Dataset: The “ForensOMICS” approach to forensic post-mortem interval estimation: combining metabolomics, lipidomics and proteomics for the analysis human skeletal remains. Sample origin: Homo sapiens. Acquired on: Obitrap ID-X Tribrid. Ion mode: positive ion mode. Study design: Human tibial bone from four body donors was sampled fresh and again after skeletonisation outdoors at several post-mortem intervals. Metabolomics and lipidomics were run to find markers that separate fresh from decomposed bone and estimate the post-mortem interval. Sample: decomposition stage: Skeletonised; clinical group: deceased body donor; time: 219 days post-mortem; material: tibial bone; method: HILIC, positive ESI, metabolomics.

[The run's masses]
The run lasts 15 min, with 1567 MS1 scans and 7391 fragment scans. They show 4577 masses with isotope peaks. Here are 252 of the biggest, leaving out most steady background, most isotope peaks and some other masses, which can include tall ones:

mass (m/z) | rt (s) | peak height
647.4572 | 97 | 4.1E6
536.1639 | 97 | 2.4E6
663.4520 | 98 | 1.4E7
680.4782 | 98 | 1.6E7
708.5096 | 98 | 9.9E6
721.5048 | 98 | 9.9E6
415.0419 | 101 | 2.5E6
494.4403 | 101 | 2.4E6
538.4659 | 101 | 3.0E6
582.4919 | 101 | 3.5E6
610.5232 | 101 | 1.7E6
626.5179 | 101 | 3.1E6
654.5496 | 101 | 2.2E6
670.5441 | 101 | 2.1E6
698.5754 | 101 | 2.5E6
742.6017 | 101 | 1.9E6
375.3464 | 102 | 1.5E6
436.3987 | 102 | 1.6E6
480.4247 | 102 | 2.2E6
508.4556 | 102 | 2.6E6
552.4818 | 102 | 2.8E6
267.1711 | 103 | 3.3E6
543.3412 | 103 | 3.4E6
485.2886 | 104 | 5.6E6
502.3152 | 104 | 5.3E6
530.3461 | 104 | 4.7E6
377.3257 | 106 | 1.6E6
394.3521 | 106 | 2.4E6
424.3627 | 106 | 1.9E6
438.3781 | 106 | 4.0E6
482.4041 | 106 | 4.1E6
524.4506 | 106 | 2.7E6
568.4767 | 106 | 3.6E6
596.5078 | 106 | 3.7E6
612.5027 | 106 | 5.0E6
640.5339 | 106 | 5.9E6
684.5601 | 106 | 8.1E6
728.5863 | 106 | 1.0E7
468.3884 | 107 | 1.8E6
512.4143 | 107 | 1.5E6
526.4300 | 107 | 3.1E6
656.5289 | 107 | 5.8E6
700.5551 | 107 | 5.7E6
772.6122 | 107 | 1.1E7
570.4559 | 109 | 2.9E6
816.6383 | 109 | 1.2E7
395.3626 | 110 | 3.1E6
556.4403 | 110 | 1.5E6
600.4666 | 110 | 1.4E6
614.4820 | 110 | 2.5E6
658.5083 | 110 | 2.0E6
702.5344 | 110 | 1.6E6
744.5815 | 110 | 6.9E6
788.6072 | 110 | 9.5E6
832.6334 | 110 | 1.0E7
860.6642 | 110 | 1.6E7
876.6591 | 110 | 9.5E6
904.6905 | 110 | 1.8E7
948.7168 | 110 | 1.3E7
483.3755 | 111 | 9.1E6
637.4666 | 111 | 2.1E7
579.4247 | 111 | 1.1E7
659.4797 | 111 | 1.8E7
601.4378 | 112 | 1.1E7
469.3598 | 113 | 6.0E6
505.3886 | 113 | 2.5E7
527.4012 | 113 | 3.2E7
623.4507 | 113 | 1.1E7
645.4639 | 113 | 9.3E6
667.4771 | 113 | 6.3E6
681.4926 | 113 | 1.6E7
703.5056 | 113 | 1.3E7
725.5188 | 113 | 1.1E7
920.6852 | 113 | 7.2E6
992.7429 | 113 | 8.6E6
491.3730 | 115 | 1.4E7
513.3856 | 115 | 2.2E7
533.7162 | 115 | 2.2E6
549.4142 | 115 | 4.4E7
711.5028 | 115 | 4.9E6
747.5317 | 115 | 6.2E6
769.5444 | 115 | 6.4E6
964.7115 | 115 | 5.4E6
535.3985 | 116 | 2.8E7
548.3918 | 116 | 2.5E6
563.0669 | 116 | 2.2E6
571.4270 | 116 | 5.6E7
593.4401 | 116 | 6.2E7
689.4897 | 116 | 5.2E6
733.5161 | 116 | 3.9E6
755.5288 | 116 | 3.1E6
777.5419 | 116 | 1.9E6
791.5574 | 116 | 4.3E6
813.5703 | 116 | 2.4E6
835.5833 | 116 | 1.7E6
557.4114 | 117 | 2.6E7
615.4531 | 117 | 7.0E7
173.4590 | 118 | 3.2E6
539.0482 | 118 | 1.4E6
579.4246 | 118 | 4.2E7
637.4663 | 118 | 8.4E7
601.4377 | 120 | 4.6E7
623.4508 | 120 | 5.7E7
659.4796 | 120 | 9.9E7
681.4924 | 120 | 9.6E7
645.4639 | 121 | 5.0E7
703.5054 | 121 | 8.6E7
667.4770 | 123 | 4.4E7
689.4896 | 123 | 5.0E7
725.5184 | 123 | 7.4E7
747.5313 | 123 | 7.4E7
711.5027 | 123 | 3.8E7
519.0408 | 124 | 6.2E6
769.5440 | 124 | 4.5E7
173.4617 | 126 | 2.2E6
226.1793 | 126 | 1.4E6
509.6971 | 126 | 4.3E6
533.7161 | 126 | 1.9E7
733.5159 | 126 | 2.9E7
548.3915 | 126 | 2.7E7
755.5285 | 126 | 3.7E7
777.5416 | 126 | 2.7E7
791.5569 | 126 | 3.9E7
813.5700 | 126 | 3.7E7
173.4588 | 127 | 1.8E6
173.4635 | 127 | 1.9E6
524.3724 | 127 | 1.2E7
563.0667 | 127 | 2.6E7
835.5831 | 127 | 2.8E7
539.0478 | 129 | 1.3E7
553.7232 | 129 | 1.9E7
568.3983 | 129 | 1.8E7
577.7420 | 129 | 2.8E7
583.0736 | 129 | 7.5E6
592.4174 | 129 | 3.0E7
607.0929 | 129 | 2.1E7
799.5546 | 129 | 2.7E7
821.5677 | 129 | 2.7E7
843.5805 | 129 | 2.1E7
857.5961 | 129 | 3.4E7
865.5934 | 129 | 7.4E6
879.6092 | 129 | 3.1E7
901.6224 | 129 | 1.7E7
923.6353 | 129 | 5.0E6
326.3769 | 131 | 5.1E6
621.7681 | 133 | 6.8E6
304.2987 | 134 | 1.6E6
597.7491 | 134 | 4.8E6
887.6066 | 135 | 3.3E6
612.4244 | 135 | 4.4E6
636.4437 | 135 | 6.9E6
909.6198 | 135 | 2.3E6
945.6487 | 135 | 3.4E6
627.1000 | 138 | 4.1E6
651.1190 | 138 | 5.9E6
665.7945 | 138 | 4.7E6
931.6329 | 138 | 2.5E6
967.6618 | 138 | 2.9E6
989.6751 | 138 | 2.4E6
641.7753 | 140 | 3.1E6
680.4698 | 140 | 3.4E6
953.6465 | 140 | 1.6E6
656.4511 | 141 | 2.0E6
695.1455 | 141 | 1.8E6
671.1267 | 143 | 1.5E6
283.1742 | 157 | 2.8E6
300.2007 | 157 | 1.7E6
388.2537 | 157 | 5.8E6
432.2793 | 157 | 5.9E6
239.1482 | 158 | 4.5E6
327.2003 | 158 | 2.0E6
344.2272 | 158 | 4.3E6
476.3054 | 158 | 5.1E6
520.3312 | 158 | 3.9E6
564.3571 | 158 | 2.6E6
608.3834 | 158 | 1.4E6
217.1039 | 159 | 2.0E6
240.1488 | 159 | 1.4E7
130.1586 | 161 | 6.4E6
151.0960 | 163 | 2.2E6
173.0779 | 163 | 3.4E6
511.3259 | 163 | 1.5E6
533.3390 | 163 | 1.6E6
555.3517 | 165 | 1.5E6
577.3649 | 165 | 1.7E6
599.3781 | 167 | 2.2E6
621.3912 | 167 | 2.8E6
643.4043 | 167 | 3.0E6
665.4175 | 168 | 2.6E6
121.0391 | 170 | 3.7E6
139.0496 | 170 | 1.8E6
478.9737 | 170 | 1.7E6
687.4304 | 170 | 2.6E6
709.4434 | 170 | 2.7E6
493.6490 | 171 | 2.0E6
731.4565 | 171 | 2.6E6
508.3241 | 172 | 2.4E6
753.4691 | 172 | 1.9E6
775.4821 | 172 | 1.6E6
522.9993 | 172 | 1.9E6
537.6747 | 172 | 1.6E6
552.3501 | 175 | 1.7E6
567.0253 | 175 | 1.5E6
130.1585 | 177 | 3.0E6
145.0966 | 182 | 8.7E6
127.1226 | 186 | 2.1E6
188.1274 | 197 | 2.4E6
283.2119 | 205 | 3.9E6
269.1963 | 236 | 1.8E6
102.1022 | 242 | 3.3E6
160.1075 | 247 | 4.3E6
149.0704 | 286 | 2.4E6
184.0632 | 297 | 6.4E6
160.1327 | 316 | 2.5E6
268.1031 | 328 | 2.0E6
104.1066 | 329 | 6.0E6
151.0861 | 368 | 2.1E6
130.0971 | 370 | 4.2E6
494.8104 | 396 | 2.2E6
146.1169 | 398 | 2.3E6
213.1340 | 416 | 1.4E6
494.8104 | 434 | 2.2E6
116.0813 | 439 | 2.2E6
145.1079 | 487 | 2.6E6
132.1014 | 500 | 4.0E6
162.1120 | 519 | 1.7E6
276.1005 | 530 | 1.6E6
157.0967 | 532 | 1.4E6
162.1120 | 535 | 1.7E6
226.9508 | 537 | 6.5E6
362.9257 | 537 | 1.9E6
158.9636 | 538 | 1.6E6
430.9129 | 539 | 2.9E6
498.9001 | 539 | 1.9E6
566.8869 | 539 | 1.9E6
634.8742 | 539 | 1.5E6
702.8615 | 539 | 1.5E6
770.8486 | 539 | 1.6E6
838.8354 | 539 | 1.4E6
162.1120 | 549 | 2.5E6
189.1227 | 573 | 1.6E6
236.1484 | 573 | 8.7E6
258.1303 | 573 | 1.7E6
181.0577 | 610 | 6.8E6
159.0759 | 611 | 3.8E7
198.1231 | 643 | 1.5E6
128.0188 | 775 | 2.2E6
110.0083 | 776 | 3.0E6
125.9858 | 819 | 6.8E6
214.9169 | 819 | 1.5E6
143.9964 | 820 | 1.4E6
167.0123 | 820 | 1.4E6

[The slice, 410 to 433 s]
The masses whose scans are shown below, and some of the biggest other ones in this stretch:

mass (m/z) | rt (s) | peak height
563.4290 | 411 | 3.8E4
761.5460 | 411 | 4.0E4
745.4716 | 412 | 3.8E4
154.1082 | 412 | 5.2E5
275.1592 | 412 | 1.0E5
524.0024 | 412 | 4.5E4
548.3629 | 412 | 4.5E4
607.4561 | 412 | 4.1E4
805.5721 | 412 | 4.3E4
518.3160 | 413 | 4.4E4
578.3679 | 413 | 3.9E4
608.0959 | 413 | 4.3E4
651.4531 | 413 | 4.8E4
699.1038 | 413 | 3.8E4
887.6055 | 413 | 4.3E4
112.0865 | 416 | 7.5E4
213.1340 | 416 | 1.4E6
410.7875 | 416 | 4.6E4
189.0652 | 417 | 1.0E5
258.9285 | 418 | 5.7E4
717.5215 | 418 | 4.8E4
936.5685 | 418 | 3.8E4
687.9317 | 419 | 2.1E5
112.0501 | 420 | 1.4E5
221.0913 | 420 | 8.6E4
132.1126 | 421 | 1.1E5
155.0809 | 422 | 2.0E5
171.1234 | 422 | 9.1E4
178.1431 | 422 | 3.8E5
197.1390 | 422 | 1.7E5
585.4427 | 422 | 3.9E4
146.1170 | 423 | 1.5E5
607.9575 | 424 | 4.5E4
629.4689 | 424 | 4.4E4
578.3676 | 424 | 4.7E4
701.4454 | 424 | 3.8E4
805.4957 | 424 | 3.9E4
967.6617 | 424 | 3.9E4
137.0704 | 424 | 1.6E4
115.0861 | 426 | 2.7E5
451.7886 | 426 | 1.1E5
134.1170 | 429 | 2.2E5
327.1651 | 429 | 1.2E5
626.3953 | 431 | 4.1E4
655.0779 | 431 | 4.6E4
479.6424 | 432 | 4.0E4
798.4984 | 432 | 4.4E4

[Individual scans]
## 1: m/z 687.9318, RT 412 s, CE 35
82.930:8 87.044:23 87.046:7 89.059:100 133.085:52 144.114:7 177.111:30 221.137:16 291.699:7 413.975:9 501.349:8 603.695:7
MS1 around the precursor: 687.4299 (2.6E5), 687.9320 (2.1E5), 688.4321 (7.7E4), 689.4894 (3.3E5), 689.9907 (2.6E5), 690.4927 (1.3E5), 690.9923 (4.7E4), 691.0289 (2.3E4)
No confident formula. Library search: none. The spectrum may be mixed.

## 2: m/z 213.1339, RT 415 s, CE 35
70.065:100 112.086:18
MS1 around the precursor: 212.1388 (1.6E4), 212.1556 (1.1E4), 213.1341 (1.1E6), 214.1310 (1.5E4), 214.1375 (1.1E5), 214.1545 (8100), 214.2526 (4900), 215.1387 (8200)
Ion formula C9H17N4O2+; adduct and structure open.
Annotated peaks:
  112.086: C5H10N3+
  70.065: C4H8N+

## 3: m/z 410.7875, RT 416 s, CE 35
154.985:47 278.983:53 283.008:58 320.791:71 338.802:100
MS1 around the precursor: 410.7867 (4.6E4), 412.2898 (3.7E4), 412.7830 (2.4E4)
Likely inorganic or metal-containing ion.

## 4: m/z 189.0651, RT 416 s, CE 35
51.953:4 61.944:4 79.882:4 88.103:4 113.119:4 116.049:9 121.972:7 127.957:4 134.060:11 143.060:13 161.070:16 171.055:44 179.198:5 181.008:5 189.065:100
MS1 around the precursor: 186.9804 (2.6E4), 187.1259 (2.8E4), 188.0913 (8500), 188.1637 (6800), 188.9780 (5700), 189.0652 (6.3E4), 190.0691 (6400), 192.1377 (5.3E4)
Ion C10H9N2O2+, likely [M+H]+ of C10H8N2O2; structure open.
Annotated peaks:
  189.065: C10H9N2O2+ (precursor)
  171.055: C10H7N2O+ loss of H2O
  161.070: C9H9N2O+ loss of CO
  143.060: C9H7N2+ loss of CH2O2
  134.060: C8H8NO+ loss of C2HNO
  116.049: C8H6N+ loss of C2H3NO2

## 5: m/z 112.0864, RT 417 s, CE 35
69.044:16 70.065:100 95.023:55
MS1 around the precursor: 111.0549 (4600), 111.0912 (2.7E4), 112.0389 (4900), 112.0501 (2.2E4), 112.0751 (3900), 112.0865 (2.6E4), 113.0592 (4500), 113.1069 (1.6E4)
Appears at about the same time as scan 2, which has this ion among its fragments, so it may be a piece formed before the scan. Without that clue: Ion C5H10N3+, likely [M+H]+ of C5H9N3; structure open. The spectrum may be mixed.
Annotated peaks:
  70.065: C4H8N+ loss of CH2N2
  69.044: C3H5N2+ loss of C2H5N

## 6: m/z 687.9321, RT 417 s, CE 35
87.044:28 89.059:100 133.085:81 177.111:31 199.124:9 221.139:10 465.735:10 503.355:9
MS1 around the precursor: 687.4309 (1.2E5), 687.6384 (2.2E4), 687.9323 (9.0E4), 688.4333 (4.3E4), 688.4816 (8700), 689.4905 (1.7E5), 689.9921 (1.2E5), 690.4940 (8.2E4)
No confident formula. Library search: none. The spectrum may be mixed.

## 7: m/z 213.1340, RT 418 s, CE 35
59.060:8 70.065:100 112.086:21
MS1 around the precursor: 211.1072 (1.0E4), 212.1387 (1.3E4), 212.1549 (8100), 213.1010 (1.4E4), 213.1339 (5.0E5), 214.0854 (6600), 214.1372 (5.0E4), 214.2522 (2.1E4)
Ion formula C9H17N4O2+; adduct and structure open.
Annotated peaks:
  112.086: C5H10N3+
  70.065: C4H8N+
  59.060: C2H7N2+

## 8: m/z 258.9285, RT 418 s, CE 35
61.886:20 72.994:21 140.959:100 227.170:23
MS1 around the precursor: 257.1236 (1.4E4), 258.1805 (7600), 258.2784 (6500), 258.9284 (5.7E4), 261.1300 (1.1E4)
Likely inorganic or metal-containing ion.

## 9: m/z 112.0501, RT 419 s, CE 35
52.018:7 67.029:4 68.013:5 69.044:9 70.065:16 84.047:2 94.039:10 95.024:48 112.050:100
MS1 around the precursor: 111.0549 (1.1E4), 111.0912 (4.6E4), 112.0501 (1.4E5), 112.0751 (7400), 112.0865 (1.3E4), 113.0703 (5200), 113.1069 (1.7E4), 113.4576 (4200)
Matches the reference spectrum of Cytosine. Formula C4H5N3O, ion [M+H]+, structure Nc1ccnc(=O)[nH]1. A positional isomer or stereoisomer could give the same spectrum.
Annotated peaks:
  112.050: C4H6N3O+ (precursor)
  95.024: C4H3N2O+ loss of NH3
  94.039: C4H4N3+ loss of H2O
  69.044: C3H5N2+ loss of HNCO
  68.013: C3H2NO+ loss of CH4N2
  67.029: C3H3N2+ loss of CH3NO
  52.018: C3H2N+ loss of CH4N2O

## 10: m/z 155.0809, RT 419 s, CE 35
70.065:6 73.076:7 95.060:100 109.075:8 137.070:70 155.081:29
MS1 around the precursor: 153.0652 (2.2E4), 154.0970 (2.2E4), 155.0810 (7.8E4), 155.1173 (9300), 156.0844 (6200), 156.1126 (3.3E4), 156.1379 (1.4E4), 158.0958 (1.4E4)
Ion C7H11N2O2+, likely [M+H]+ of C7H10N2O2; structure open.
Candidates for C7H10N2O2 [M+H]+, with the chance of each:
  3-(1-methylimidazol-4-yl)propanoic acid, Cn1cnc(CCC(=O)O)c1, p=0.23
  other, p=0.77
Annotated peaks:
  155.081: C7H11N2O2+ (precursor)
  137.070: C7H9N2O+ loss of H2O
  109.075: C6H9N2+ loss of CH2O2
  95.060: C5H7N2+ loss of C2H4O2
  73.076: C3H9N2+ loss of C4H2O2
  70.065: C4H8N+ loss of C3H3NO2

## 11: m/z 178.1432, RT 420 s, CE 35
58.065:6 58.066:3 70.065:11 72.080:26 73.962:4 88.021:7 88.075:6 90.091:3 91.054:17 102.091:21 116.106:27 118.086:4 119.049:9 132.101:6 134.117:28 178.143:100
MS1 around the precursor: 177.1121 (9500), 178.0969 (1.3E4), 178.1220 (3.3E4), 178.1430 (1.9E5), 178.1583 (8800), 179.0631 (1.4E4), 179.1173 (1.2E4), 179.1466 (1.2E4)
Ion formula C8H20NO3+; adduct and structure open. Class: Organonitrogen compounds.
Annotated peaks:
  178.143: C8H20NO3+ (precursor)
  134.117: C6H16NO2+ loss of C2H4O
  132.101: C6H14NO2+ loss of C2H6O
  118.086: C5H12NO2+ loss of C3H8O
  116.106: C6H14NO+ loss of C2H6O2
  102.091: C5H12NO+ loss of C3H8O2
  91.054: C7H7+
  90.091: C4H12NO+ loss of C4H8O2
  88.075: C4H10NO+ loss of C4H10O2
  72.080: C4H10N+
  70.065: C4H8N+
  58.065: C3H8N+

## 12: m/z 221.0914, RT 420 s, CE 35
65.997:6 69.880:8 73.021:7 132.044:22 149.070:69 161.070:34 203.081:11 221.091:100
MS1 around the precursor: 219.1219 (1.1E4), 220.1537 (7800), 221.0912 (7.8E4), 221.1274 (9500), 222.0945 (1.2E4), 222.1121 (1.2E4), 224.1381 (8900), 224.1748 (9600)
Ion formula C11H13N2O3+; adduct and structure open.
Candidates for C11H12N2O3 [M+H]+, with the chance of each:
  3-(5-amino-3-oxo-1H-isoindol-2-yl)propanoic acid, Nc1ccc2c(c1)C(=O)N(CCC(=O)O)C2, p=0.06
  3-(1-methyl-7-oxopyrrolo[2,3-c]pyridin-6-yl)propanoic acid, Cn1ccc2ccn(CCC(=O)O)c(=O)c21, p=0.04
  CC(=O)OCc1c2c(O)cccc2nn1C (in silico), p=0.03
  other, p=0.87
Annotated peaks:
  221.091: C11H13N2O3+ (precursor)
  203.081: C11H11N2O2+ loss of H2O
  161.070: C9H9N2O+ loss of C2H4O2
  149.070: C8H9N2O+ loss of C3H4O2
  132.044: C8H6NO+ loss of C3H7NO2
  65.997: C3NO+

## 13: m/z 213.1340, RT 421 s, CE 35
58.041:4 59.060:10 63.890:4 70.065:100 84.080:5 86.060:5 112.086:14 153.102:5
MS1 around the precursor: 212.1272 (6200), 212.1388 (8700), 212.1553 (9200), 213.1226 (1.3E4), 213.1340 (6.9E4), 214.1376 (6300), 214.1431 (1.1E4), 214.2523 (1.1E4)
Ion formula C9H17N4O2+; adduct and structure open.
Annotated peaks:
  153.102: C8H13N2O+ loss of CH4N2O
  112.086: C5H10N3+
  86.060: C4H8NO+
  84.080: C5H10N+
  70.065: C4H8N+
  59.060: C2H7N2+

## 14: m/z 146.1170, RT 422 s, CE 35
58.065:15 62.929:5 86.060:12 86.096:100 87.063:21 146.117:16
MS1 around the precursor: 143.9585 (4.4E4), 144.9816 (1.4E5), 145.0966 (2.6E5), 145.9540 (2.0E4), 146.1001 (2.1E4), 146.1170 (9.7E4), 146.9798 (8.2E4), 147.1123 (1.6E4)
Ion formula C7H16NO2+; adduct and structure open. Class: Carboxylic acids and derivatives.
Annotated peaks:
  146.117: C7H16NO2+ (precursor)
  86.096: C5H12N+ loss of C2H4O2
  86.060: C4H8NO+ loss of C3H8O
  58.065: C3H8N+ loss of C4H8O2

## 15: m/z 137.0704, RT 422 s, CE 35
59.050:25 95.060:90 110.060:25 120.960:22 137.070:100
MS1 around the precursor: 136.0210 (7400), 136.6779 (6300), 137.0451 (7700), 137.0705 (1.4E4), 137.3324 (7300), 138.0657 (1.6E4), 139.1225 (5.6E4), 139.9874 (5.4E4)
Ion formula C7H9N2O+; adduct and structure open.
Annotated peaks:
  137.070: C7H9N2O+ (precursor)
  110.060: C6H8NO+ loss of HCN
  95.060: C5H7N2+ loss of C2H2O

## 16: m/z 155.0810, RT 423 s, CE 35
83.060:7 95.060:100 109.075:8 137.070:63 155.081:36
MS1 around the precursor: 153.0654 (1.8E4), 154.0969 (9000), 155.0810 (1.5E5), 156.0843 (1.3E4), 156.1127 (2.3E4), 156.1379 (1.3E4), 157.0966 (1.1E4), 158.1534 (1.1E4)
Ion C7H11N2O2+, likely [M+H]+ of C7H10N2O2; structure open.
Candidates for C7H10N2O2 [M+H]+, with the chance of each:
  3-(1-methylimidazol-4-yl)propanoic acid, Cn1cnc(CCC(=O)O)c1, p=0.23
  other, p=0.77
Annotated peaks:
  155.081: C7H11N2O2+ (precursor)
  137.070: C7H9N2O+ loss of H2O
  109.075: C6H9N2+ loss of CH2O2
  95.060: C5H7N2+ loss of C2H4O2
  83.060: C4H7N2+ loss of C3H4O2

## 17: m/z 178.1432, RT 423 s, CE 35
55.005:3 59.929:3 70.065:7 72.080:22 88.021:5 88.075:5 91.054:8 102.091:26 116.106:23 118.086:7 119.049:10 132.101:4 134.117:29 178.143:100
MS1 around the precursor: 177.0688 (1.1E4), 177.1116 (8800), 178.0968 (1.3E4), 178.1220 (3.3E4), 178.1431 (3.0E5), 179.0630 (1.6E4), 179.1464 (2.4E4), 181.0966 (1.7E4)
Ion formula C8H20NO3+; adduct and structure open. Class: Organonitrogen compounds.
Annotated peaks:
  178.143: C8H20NO3+ (precursor)
  134.117: C6H16NO2+ loss of C2H4O
  132.101: C6H14NO2+ loss of C2H6O
  118.086: C5H12NO2+ loss of C3H8O
  116.106: C6H14NO+ loss of C2H6O2
  102.091: C5H12NO+ loss of C3H8O2
  91.054: C7H7+
  88.075: C4H10NO+ loss of C4H10O2
  72.080: C4H10N+
  70.065: C4H8N+

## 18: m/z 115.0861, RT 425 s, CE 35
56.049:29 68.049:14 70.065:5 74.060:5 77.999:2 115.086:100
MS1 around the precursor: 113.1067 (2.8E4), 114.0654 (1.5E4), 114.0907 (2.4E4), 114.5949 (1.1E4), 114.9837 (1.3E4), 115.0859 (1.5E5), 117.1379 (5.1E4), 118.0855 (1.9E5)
Ion C5H11N2O+, likely [M+H]+ of C5H10N2O; structure open.
Annotated peaks:
  115.086: C5H11N2O+ (precursor)
  74.060: C3H8NO+ loss of C2H3N
  70.065: C4H8N+ loss of CH3NO
  68.049: C4H6N+ loss of CH5NO
  56.049: C3H6N+ loss of C2H5NO

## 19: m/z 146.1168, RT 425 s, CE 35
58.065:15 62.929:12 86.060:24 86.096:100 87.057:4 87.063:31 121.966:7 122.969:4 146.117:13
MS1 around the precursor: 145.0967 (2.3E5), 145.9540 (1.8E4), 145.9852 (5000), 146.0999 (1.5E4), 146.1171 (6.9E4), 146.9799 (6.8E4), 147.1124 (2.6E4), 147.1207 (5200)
Ion formula C7H16NO2+; adduct and structure open.
Annotated peaks:
  146.117: C7H16NO2+ (precursor)
  86.096: C5H12N+ loss of C2H4O2
  86.060: C4H8NO+ loss of C3H8O
  58.065: C3H8N+ loss of C4H8O2

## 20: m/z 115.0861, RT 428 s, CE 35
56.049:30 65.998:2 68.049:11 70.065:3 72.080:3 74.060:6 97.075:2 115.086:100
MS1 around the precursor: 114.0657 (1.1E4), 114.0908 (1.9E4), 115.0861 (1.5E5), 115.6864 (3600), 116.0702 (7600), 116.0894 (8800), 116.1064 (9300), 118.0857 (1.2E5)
Ion C5H11N2O+, likely [M+H]+ of C5H10N2O; structure open.
Annotated peaks:
  115.086: C5H11N2O+ (precursor)
  97.075: C5H9N2+ loss of H2O
  74.060: C3H8NO+ loss of C2H3N
  72.080: C4H10N+ loss of HNCO
  70.065: C4H8N+ loss of CH3NO
  68.049: C4H6N+ loss of CH5NO
  56.049: C3H6N+ loss of C2H5NO

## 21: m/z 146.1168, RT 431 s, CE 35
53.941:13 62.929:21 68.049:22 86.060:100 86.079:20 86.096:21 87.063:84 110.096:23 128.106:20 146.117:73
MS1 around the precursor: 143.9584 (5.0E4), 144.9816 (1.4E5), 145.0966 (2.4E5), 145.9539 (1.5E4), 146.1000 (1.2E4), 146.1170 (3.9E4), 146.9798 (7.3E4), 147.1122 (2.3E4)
Ion formula C7H16NO2+; adduct and structure open.
Annotated peaks:
  146.117: C7H16NO2+ (precursor)
  128.106: C7H14NO+ loss of H2O
  110.096: C7H12N+ loss of 2 H2O
  86.096: C5H12N+ loss of C2H4O2
  86.060: C4H8NO+ loss of C3H8O
  68.049: C4H6N+

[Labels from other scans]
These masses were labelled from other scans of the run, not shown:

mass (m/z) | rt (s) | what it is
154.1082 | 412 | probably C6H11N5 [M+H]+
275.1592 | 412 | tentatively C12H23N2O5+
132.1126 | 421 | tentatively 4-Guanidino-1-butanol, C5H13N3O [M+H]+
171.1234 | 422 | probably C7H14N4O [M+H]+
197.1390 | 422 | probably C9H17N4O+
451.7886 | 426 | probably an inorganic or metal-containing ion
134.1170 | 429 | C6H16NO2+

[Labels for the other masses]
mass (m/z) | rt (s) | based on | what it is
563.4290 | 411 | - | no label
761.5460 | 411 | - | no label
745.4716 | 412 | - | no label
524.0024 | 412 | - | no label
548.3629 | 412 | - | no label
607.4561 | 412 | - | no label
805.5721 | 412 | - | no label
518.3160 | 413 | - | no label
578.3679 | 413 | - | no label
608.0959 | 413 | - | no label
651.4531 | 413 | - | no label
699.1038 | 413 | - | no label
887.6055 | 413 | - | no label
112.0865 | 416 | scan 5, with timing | C5H10N3+, probably an in-source fragment of the molecule that gives 213.1340 (C9H17N4O2+)
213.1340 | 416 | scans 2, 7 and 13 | C9H17N4O2+
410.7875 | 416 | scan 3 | probably an inorganic or metal-containing ion
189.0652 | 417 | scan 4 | probably C10H8N2O2 [M+H]+
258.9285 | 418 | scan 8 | probably an inorganic or metal-containing ion
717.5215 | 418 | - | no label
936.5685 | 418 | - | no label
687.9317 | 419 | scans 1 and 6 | no label
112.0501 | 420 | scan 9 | putatively Cytosine, C4H5N3O [M+H]+
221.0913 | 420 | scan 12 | C11H13N2O3+
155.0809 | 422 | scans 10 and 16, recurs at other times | probably C7H10N2O2 [M+H]+ (perhaps background, or a peak's tail)
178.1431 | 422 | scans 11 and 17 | C8H20NO3+
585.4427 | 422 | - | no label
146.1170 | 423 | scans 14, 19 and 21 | C7H16NO2+
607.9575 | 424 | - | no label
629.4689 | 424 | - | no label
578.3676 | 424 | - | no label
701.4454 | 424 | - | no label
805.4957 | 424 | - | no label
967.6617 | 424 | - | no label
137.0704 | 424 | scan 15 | C7H9N2O+
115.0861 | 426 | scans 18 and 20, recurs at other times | probably C5H10N2O [M+H]+ (perhaps background, or a peak's tail)
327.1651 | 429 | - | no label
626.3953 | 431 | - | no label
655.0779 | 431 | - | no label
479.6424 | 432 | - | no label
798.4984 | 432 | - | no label